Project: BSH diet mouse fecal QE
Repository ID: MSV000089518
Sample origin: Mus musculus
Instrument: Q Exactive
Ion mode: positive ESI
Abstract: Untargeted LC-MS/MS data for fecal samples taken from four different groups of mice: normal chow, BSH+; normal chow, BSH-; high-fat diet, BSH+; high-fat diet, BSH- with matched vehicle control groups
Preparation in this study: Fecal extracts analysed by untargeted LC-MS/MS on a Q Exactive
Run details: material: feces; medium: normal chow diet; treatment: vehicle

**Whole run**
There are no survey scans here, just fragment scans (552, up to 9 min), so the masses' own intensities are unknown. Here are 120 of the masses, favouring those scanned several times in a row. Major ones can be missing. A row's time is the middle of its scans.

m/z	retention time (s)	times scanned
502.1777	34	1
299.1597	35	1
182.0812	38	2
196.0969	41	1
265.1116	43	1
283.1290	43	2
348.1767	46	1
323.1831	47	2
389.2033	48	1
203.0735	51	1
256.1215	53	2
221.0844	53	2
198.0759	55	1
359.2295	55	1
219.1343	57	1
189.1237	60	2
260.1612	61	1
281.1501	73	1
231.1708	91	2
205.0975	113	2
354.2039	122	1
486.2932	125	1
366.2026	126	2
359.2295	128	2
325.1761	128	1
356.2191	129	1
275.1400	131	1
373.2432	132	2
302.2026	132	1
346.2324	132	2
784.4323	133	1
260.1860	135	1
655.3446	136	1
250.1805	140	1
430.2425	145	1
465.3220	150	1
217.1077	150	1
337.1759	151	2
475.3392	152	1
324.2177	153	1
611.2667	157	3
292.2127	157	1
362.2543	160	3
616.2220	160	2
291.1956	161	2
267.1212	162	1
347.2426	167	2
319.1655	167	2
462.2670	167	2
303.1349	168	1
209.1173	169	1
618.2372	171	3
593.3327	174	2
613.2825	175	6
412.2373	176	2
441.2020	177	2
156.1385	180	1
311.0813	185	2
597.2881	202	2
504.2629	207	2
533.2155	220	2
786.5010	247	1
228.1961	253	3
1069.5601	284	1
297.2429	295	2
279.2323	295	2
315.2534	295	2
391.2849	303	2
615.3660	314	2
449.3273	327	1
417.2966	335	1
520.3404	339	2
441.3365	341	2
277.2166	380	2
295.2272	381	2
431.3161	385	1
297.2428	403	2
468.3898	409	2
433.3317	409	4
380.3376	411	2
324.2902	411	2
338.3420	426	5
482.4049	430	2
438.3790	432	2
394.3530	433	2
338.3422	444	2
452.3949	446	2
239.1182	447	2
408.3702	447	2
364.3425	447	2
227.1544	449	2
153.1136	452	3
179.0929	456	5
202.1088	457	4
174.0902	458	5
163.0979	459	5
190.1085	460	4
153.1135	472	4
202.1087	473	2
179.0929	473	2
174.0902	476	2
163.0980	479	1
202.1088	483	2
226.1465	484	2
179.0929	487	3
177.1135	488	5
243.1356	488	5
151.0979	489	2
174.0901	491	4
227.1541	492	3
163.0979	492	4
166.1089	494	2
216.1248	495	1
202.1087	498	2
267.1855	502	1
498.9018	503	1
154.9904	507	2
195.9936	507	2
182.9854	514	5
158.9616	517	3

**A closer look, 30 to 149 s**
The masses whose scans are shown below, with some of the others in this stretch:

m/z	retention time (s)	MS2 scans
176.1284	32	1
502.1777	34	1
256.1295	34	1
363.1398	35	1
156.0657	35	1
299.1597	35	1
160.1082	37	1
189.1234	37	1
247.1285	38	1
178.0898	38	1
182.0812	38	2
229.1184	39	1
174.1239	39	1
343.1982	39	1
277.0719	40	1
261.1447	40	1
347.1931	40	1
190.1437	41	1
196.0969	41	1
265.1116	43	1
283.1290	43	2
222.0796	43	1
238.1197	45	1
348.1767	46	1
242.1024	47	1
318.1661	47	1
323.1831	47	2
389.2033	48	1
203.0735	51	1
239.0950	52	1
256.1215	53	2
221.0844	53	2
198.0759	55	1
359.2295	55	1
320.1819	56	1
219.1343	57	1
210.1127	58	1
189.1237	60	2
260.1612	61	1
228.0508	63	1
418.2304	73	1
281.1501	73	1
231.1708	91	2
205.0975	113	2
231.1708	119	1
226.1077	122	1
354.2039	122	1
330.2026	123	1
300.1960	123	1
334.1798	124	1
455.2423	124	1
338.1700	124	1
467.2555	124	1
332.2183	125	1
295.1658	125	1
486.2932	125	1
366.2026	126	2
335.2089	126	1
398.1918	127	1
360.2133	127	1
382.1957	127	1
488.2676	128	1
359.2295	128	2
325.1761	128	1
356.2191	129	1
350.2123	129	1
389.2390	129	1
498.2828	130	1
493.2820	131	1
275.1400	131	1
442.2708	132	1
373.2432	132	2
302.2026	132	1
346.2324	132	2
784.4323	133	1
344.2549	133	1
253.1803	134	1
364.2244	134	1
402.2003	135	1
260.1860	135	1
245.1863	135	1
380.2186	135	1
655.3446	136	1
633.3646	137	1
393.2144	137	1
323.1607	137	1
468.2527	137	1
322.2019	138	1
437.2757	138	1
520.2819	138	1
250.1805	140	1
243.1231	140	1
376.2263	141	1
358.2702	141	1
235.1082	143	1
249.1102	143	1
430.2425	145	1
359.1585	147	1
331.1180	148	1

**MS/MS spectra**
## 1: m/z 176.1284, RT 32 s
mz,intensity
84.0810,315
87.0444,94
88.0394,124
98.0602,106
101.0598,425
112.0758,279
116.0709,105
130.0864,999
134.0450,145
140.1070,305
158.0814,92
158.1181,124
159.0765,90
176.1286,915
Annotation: Peaks explained: 140.1070 C8H14NO+, 130.0864 C6H12NO2+, 112.0758 C6H10NO+, 101.0598 C5H9O2+, 88.0394 C3H6NO2+, 84.0810 C5H10N+. C8H18NO3+; most likely C8H17NO3 as [M+H]+. No structure assigned. (p = 0.99).
Ranked candidates for C8H17NO3 [M+H]+: 5-(3-hydroxypropylamino)pentanoic acid, O=C(O)CCCCNCCCO: 0.26; something else: 0.74

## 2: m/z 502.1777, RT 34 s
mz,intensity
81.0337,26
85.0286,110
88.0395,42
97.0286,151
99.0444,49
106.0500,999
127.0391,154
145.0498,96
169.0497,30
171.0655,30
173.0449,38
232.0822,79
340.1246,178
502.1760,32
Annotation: Fragment formulas: 340.1246 C12H22NO10+, 145.0498 C6H9O4+, 127.0391 C6H7O3+, 106.0500 C3H8NO3+, 97.0286 C5H5O2+, 85.0286 C4H5O2+. Tentative composition C18H32NO15+. (p = 0.54) Likely class: Organooxygen compounds.

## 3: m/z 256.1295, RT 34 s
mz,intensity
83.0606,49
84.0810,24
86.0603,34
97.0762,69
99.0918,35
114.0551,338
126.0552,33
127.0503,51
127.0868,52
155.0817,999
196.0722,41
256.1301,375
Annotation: Composition C11H18N3O4+; not identified further. (p = 0.96) Likely class: Carboxylic acids and derivatives.

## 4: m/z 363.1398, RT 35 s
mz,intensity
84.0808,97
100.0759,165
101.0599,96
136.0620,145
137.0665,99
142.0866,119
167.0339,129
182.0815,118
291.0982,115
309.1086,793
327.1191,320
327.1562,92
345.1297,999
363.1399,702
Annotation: Mass differences fit H2O to 345.1297, 2 H2O to 327.1191, 3 H2O to 309.1086. Assigned product ions: 345.1297 C14H21N2O8+, 327.1191 C14H19N2O7+, 309.1086 C14H17N2O6+, 167.0339 C8H7O4+, 142.0866 C7H12NO2+, 100.0759 C5H10NO+. C14H23N2O9+; most likely C14H22N2O9 as [M+H]+. No structure assigned. (p = 0.87)

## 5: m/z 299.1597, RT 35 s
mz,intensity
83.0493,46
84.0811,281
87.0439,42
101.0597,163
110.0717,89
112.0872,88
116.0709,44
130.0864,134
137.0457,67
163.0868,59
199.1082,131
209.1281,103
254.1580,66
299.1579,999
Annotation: Small ions: 130.0864 C6H12NO2+, 112.0872 C5H10N3+, 110.0717 C5H8N3+, 101.0597 C5H9O2+, 84.0811 C5H10N+. Possible markers: 110.0717 (histidine immonium), 84.0811 (lysine or pipecolate immonium). Ranked ion formulas (unconfirmed): C14H23N2O5+ 0.34. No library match.

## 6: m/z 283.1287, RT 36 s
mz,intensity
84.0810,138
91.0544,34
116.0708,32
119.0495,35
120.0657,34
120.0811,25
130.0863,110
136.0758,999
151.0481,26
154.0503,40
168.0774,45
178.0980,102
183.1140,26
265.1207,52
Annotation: C13H19N2O5+; most likely C13H18N2O5 as [M+H]+. No structure assigned. (p = 0.94). Likely class: Carboxylic acids and derivatives.
Ranked candidates for C13H18N2O5 [M+H]+: tyrosylthreonine, CC(O)C(NC(=O)C(N)Cc1ccc(O)cc1)C(=O)O: 0.48; something else: 0.52

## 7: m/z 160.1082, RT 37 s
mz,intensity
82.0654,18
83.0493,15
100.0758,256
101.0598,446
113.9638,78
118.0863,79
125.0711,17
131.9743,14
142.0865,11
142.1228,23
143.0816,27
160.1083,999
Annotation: C6H14N3O2+; most likely C6H13N3O2 as [M+H]+. No structure assigned. (p = 0.97). Likely class: Carboxylic acids and derivatives.
Ranked candidates for C6H13N3O2 [M+H]+: Guanidinobutyric acid methyl ester, COC(=O)CCCNC(=N)N: 0.37; delta-guanidinovaleric acid, N=C(N)NCCCCC(=O)O: 0.07; something else: 0.56

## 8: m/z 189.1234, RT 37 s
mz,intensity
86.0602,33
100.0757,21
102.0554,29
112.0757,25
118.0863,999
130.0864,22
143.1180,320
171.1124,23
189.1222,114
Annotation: Assigned product ions: 143.1180 C7H15N2O+, 118.0863 C5H12NO2+. C8H17N2O3+; most likely C8H16N2O3 as [M+H]+. No structure assigned. (p = 0.98). Likely class: Carboxylic acids and derivatives.
Ranked candidates for C8H16N2O3 [M+H]+: Ala-Val, CC(N)C(=O)NC(C(=O)O)C(C)C: 0.17; something else: 0.83

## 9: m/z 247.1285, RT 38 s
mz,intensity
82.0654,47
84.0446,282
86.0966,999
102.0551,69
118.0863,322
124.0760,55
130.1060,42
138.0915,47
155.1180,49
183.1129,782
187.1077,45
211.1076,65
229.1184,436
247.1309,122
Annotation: C10H19N2O5+; most likely C10H18N2O5 as [M+H]+. No structure assigned. (p = 0.95). Likely class: Carboxylic acids and derivatives.
Ranked candidates for C10H18N2O5 [M+H]+: Ile-Asp, CCC(C)C(N)C(=O)NC(CC(=O)O)C(=O)O: 0.14; Leu-Asp, CC(C)CC(N)C(=O)NC(CC(=O)O)C(=O)O: 0.12; Asp-Ile, CCC(C)C(NC(=O)C(N)CC(=O)O)C(=O)O: 0.03; something else: 0.71

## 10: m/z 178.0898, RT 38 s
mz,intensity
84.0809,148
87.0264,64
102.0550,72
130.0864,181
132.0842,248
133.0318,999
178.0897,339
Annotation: Fragment formulas: 133.0318 C5H9O2S+, 132.0842 C6H14NS+, 130.0864 C6H12NO2+, 84.0809 C5H10N+. Composition C7H16NO2S+; not identified further. (p = 1.00) Likely class: Carboxylic acids and derivatives.

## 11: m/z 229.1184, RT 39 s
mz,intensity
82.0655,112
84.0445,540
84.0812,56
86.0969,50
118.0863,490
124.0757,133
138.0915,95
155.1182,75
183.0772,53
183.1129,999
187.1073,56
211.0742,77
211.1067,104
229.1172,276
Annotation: Comes out with scan 9, and together they fit one molecule, C10H18N2O5, as [M+H]+ there and [M+H-H2O]+ here. So this ion is probably C10H17N2O4+.

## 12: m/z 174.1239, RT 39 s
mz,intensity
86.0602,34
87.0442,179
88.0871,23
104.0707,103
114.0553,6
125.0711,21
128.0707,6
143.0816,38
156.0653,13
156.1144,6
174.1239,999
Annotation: C7H16N3O2+; most likely C7H15N3O2 as [M+H]+. No structure assigned. (p = 0.97). Likely class: Carboxylic acids and derivatives.
Ranked candidates for C7H15N3O2 [M+H]+: CN=C(NC)NCCCC(=O)O (in silico): 0.23; something else: 0.77

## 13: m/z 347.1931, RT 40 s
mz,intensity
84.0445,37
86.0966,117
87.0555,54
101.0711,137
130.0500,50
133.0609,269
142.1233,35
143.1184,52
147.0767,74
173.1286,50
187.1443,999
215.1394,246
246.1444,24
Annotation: C14H27N4O6+; most likely C14H26N4O6 as [M+H]+. No structure assigned. (p = 1.00). Likely class: Polypeptides.
Ranked candidates for C14H26N4O6 [M+H]+: Thr-Leu-Asn, CC(C)CC(NC(=O)C(N)C(C)O)C(=O)NC(CC(N)=O)C(=O)O: 0.12; Thr-Ile-Asn, CCC(C)C(NC(=O)C(N)C(C)O)C(=O)NC(CC(N)=O)C(=O)O: 0.03; something else: 0.85

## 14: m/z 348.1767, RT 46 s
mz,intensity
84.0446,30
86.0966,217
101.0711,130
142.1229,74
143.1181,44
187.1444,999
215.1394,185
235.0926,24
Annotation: Tentatively Ile-Thr-Asp, CCC(C)C(N)C(=O)NC(C(=O)NC(CC(=O)O)C(=O)O)C(C)O or a related isomer (C14H25N3O7, [M+H]+). (p = 0.51) Likely class: Polypeptides.

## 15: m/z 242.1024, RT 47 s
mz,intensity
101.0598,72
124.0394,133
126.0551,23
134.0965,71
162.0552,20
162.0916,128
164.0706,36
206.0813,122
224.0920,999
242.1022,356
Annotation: Assigned product ions: 224.0920 C11H14NO4+, 206.0813 C11H12NO3+, 162.0916 C10H12NO+, 124.0394 C6H6NO2+. C11H16NO5+; most likely C11H15NO5 as [M+H]+. No structure assigned. (p = 0.93)

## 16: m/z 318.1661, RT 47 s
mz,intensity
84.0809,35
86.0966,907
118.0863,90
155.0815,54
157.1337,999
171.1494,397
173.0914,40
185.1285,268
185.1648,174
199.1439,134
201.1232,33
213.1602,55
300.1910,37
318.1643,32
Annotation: Assigned product ions: 185.1285 C9H17N2O2+, 171.1494 C9H19N2O+, 157.1337 C8H17N2O+, 86.0966 C5H12N+. C13H24N3O6+; most likely C13H23N3O6 as [M+H]+. No structure assigned. (p = 0.96) Likely class: Polypeptides.

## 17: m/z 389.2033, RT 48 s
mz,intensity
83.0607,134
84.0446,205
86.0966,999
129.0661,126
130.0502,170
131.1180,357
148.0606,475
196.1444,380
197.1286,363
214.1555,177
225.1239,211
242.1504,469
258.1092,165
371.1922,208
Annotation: C16H29N4O7+; most likely C16H28N4O7 as [M+H]+. No structure assigned. (p = 0.91)

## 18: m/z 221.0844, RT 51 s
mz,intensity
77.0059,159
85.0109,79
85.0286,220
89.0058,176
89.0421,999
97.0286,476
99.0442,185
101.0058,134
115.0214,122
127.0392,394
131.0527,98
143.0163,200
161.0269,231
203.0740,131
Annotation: Composition C9H17O4S+; not identified further. (p = 1.00) Likely class: Organooxygen compounds.

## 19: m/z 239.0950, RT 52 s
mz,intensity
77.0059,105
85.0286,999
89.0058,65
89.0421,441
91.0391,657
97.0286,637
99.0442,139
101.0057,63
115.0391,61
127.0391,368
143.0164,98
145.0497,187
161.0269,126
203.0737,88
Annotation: Composition C9H19O5S+; not identified further. (p = 1.00) Likely class: Organooxygen compounds.

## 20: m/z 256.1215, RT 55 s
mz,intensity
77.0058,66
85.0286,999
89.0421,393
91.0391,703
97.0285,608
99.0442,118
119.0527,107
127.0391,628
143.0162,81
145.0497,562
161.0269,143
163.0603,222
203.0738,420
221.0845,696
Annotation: Mass differences fit H2O + NH3 to 221.0845. Fragment formulas: 221.0845 C9H17O4S+, 145.0497 C6H9O4+, 127.0391 C6H7O3+, 97.0285 C5H5O2+, 91.0391 C3H7O3+, 85.0286 C4H5O2+. [M+NH4]+ of C9H18O5S; best candidate, uncertain: IPTG, CC(C)SC1OC(CO)C(O)C(O)C1O. (p = 0.59). Likely class: Organooxygen compounds.
Ranked candidates for C9H18O5S [M+NH4]+: IPTG, CC(C)SC1OC(CO)C(O)C(O)C1O: 0.59; 2-(hydroxymethyl)-6-propylsulfanyloxane-3,4,5-triol, CCCSC1OC(CO)C(O)C(O)C1O: 0.11; CC(C)SC1OC(C(O)CO)C(O)C1O: 0.04; CCCSC1OC(C(O)CO)C(O)C1O: 0.03; something else: 0.23

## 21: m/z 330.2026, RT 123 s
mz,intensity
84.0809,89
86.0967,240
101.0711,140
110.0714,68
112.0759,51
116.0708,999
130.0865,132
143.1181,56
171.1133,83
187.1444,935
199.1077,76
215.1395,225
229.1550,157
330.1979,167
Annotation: C15H28N3O5+; most likely C15H27N3O5 as [M+H]+. No structure assigned. (p = 0.95). Likely class: Carboxylic acids and derivatives.
Ranked candidates for C15H27N3O5 [M+H]+: Thr-Ile-Pro, CCC(C)C(NC(=O)C(N)C(C)O)C(=O)N1CCCC1C(=O)O: 0.17; Thr-Leu-Pro, CC(C)CC(NC(=O)C(N)C(C)O)C(=O)N1CCCC1C(=O)O: 0.09; something else: 0.74

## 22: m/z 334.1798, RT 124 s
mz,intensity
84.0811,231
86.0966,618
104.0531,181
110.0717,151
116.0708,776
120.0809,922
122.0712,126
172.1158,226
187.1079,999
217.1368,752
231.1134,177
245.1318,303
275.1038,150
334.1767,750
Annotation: Small ions: 120.0809 C8H10N+, 116.0708 C5H10NO2+, 110.0717 C5H8N3+, 86.0966 C5H12N+, 84.0811 C5H10N+. Possible markers: 120.0809 (phenylalanine immonium), 110.0717 (histidine immonium), 86.0966 (leucine or isoleucine immonium). Ranked ion formulas (unconfirmed): C14H28N3O4S+ 0.42. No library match.

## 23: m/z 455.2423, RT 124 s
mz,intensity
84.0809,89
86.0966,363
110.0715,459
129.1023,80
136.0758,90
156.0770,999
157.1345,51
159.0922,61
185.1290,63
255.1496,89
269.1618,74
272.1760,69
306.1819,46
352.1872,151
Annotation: Small ions: 156.0770 C6H10N3O2+, 136.0758 C8H10NO+, 110.0715 C5H8N3+, 86.0966 C5H12N+, 84.0809 C5H10N+. Possible markers: 110.0715 (histidine immonium), 86.0966 (leucine or isoleucine immonium). Ranked ion formulas (unconfirmed): C22H36ClN4O4+ 0.09. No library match.

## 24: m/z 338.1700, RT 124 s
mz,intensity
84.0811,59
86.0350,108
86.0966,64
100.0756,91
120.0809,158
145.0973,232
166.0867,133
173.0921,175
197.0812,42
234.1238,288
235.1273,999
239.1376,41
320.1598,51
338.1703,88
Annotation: Small ions: 173.0921 C7H13N2O3+, 166.0867 C9H12NO2+, 145.0973 C6H13N2O2+, 120.0809 C8H10N+, 100.0756 C5H10NO+. Possible markers: 120.0809 (phenylalanine immonium). No formula scored well. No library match.

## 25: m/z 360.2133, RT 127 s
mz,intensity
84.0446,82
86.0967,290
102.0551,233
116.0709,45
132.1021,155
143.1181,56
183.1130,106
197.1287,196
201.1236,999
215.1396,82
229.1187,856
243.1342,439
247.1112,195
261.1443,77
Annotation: Tentatively Leu-Glu-Val, CC(C)CC(N)C(=O)NC(CCC(=O)O)C(=O)NC(C(=O)O)C(C)C or a related isomer (C16H29N3O6, [M+H]+). (p = 0.50)

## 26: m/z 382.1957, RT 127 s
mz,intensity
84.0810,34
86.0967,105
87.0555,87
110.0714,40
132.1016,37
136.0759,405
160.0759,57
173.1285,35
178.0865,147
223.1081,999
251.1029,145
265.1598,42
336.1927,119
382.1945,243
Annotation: Elutes with scan 25, and together they fit one molecule, C16H29N3O6, as [M+H]+ there and [M+Na]+ here. The ion is then C16H29N3NaO6+.

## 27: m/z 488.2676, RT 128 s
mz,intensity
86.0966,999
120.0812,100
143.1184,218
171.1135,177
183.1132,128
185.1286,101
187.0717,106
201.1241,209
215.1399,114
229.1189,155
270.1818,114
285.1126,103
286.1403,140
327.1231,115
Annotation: Small ions: 171.1135 C8H15N2O2+, 143.1184 C7H15N2O+, 120.0812 C8H10N+, 86.0966 C5H12N+. Possible markers: 86.0966 (leucine or isoleucine immonium). No formula scored well. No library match.

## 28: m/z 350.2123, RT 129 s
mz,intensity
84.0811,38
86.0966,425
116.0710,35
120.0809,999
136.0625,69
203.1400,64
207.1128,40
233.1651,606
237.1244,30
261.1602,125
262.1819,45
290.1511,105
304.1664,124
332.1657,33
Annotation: Small ions: 120.0809 C8H10N+, 86.0966 C5H12N+. Possible markers: 120.0809 (phenylalanine immonium), 86.0966 (leucine or isoleucine immonium). No formula scored well. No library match.

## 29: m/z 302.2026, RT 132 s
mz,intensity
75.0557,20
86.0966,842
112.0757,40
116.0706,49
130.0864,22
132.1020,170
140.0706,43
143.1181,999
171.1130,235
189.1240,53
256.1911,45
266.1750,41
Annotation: Small ions: 143.1181 C7H15N2O+, 86.0966 C5H12N+. Possible markers: 86.0966 (leucine or isoleucine immonium). No formula scored well. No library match.

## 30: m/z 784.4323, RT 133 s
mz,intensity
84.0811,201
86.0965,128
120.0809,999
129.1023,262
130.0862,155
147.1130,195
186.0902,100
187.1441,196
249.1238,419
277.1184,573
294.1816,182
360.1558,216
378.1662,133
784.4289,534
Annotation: Small ions: 147.1130 C6H15N2O2+, 130.0862 C6H12NO2+, 129.1023 C6H13N2O+, 120.0809 C8H10N+, 84.0811 C5H10N+. Possible markers: 120.0809 (phenylalanine immonium), 84.0811 (lysine or pipecolate immonium). No formula scored well. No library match.

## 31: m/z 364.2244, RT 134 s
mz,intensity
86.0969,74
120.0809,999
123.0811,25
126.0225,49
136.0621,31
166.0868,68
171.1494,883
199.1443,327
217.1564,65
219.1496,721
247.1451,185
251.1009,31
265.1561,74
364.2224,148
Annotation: C19H30N3O4+; most likely C19H29N3O4 as [M+H]+. No structure assigned. (p = 0.96).
Ranked candidates for C19H29N3O4 [M+H]+: Phe-Val-Val, CC(C)C(NC(=O)C(NC(=O)C(N)Cc1ccccc1)C(C)C)C(=O)O: 0.23; Val-Phe-Val, CC(C)C(N)C(=O)NC(Cc1ccccc1)C(=O)NC(C(=O)O)C(C)C: 0.07; something else: 0.70

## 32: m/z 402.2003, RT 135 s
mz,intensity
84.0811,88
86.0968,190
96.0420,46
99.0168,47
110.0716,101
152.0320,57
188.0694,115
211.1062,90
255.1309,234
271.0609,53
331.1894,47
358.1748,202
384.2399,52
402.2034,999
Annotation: Small ions: 110.0716 C5H8N3+, 86.0968 C5H12N+, 84.0811 C5H10N+. Possible markers: 110.0716 (histidine immonium), 86.0968 (leucine or isoleucine immonium), 84.0811 (lysine or pipecolate immonium). No formula scored well. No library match.

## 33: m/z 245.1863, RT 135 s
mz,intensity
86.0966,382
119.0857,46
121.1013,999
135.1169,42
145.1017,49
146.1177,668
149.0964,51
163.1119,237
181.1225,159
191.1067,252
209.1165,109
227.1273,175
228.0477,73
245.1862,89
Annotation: C12H25N2O3+; most likely C12H24N2O3 as [M+H]+. No structure assigned. (p = 0.86) Likely class: Carboxylic acids and derivatives.

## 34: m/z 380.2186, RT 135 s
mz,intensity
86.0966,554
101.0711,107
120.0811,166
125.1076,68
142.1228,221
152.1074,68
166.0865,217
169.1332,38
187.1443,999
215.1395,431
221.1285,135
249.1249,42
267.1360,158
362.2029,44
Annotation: Tentatively Ile-Thr-Phe, CCC(C)C(N)C(=O)NC(C(=O)NC(Cc1ccccc1)C(=O)O)C(C)O or a related isomer (C19H29N3O5, [M+H]+). (p = 0.56) Likely class: Polypeptides.

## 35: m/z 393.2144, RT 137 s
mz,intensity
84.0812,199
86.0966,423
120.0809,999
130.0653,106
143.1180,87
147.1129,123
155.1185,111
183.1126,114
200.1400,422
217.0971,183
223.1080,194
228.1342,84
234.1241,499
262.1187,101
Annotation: Tentatively Asn-Ile-Phe, CCC(C)C(NC(=O)C(N)CC(N)=O)C(=O)NC(Cc1ccccc1)C(=O)O or a related isomer (C19H28N4O5, [M+H]+). (p = 0.52) Likely class: Polypeptides.

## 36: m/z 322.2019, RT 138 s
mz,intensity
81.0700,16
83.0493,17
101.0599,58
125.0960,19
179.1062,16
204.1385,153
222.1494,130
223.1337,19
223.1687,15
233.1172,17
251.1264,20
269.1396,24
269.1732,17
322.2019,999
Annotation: Tentative composition C18H28NO4+. This scan alone may not settle the call. (p = 0.87)

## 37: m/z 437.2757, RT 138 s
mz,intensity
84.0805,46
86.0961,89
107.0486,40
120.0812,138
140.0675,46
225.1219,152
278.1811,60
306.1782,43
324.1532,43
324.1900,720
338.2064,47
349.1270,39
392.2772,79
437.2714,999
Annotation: Small ions: 120.0812 C8H10N+, 86.0961 C5H12N+, 84.0805 C5H10N+. Possible markers: 120.0812 (phenylalanine immonium). No formula scored well. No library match.

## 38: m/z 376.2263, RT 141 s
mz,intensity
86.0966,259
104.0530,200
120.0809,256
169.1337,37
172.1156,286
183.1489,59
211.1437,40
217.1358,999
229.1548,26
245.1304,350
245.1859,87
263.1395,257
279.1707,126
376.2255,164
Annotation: Composition C17H34N3O4S+; not identified further. This scan alone may not settle the call.

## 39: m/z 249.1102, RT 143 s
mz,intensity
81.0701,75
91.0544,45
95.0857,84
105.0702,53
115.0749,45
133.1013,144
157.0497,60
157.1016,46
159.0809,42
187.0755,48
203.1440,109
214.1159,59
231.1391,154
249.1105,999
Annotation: Composition C12H18NaO4+; not identified further. Another ion of the same compound would help confirm this. (p = 0.95)

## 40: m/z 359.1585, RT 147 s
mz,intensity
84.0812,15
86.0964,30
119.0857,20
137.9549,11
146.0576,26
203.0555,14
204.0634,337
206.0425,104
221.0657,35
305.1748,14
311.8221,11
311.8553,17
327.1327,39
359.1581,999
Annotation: Mass differences fit CH4O to 327.1327. Tentative composition C17H24N2NaO5+. (p = 0.62)

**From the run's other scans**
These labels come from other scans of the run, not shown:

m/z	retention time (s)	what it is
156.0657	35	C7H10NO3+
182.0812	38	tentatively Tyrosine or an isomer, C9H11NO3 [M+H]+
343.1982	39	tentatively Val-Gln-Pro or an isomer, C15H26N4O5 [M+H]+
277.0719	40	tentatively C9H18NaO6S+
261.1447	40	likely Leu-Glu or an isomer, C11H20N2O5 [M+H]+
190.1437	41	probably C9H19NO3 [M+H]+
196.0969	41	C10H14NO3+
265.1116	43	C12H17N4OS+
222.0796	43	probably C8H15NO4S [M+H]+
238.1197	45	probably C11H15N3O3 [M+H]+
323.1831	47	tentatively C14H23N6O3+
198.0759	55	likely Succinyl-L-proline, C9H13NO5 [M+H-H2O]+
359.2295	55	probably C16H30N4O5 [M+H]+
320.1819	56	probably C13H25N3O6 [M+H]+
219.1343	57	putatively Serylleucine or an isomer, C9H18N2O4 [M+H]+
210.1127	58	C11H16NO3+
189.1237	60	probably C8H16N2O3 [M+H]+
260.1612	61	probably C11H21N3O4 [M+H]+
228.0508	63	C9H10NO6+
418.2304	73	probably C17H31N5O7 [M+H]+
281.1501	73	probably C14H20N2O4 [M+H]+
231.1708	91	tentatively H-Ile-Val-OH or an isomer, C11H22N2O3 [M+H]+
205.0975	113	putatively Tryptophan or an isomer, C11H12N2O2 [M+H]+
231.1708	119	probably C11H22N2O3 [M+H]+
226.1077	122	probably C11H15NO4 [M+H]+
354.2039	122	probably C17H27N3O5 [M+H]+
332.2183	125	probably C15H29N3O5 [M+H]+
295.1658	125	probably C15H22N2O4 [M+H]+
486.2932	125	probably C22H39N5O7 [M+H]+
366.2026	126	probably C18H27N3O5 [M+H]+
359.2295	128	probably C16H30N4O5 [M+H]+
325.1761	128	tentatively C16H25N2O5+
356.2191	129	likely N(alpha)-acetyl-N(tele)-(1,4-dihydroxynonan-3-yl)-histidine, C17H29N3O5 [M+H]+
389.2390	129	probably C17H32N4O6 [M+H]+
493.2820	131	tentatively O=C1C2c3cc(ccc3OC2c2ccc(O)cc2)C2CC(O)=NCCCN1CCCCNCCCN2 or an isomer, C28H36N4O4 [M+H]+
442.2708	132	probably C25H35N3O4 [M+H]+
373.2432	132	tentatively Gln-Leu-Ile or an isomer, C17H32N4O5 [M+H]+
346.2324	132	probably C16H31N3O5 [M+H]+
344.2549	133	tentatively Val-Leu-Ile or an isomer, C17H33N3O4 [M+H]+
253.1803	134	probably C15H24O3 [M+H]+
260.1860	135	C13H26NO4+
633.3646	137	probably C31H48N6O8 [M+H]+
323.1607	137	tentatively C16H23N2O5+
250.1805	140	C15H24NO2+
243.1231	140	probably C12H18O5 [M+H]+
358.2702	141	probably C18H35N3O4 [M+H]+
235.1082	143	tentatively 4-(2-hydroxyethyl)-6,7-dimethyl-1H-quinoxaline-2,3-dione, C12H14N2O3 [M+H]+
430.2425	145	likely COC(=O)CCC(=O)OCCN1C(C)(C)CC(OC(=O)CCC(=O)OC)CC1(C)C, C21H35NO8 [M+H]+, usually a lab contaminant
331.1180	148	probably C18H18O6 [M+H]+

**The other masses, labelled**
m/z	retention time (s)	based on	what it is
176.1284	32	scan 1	probably C8H17NO3 [M+H]+
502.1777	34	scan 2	tentatively C18H32NO15+
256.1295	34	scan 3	C11H18N3O4+
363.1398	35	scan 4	probably C14H22N2O9 [M+H]+
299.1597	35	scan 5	no label
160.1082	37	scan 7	probably C6H13N3O2 [M+H]+
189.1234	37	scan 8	probably C8H16N2O3 [M+H]+
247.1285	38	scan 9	probably C10H18N2O5 [M+H]+
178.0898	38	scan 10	C7H16NO2S+
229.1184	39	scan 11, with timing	probably [M+H-H2O]+ of the molecule that gives 247.1285 (C10H18N2O5)
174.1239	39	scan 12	probably C7H15N3O2 [M+H]+
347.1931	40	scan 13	probably C14H26N4O6 [M+H]+
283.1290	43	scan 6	probably C13H18N2O5 [M+H]+
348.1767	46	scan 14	tentatively Ile-Thr-Asp or an isomer, C14H25N3O7 [M+H]+
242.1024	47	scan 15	probably C11H15NO5 [M+H]+
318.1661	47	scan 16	probably C13H23N3O6 [M+H]+
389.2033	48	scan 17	probably C16H28N4O7 [M+H]+
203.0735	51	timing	probably [M+H-2H2O]+ of the molecule that gives 256.1215 (tentatively IPTG), usually a lab contaminant
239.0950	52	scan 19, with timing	probably [M+H]+ of the molecule that gives 256.1215 (tentatively IPTG), usually a lab contaminant
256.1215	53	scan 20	tentatively IPTG, C9H18O5S [M+NH4]+, usually a lab contaminant
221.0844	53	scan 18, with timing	probably [M+H-H2O]+ of the molecule that gives 256.1215 (tentatively IPTG), usually a lab contaminant
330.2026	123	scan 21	probably C15H27N3O5 [M+H]+
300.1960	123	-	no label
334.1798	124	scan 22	no label
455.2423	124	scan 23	no label
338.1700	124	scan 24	no label
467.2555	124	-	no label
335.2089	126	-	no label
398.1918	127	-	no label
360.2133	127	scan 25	tentatively Leu-Glu-Val or an isomer, C16H29N3O6 [M+H]+
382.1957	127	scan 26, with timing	probably [M+Na]+ of the molecule that gives 360.2133 (tentatively Leu-Glu-Val or an isomer)
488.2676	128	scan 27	no label
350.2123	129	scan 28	no label
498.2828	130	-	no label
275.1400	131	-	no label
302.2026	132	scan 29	no label
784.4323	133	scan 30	no label
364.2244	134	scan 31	probably C19H29N3O4 [M+H]+
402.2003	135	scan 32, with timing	probably [M+Na]+ of the molecule that gives 380.2186 (tentatively Ile-Thr-Phe or an isomer)
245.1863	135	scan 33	probably C12H24N2O3 [M+H]+
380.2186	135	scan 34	tentatively Ile-Thr-Phe or an isomer, C19H29N3O5 [M+H]+
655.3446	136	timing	probably [M+Na]+ of the molecule that gives 633.3646 (C31H48N6O8)
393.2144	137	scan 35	tentatively Asn-Ile-Phe or an isomer, C19H28N4O5 [M+H]+
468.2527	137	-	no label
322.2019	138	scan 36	tentatively C18H28NO4+
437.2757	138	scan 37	no label
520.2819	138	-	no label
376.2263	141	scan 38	probably C17H34N3O4S+
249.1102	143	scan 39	probably C12H18NaO4+
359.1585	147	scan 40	tentatively C17H24N2NaO5+

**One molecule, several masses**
- At 38 s, 2 masses probably come from one molecule, C10H18N2O5: 247.1285 [M+H]+ and 229.1184 [M+H-H2O]+.
- At 53 s, 4 masses probably come from one molecule, tentatively IPTG (C9H18O5S), usually a lab contaminant: 256.1215 [M+NH4]+, 239.0950 [M+H]+, 221.0844 [M+H-H2O]+ and 203.0735 [M+H-2H2O]+.
- At 127 s, 2 masses probably come from one molecule, tentatively Leu-Glu-Val or an isomer (C16H29N3O6): 360.2133 [M+H]+ and 382.1957 [M+Na]+.
- At 135 s, 2 masses probably come from one molecule, tentatively Ile-Thr-Phe or an isomer (C19H29N3O5): 380.2186 [M+H]+ and 402.2003 [M+Na]+.
- At 137 s, 2 masses probably come from one molecule, C31H48N6O8: 633.3646 [M+H]+ and 655.3446 [M+Na]+.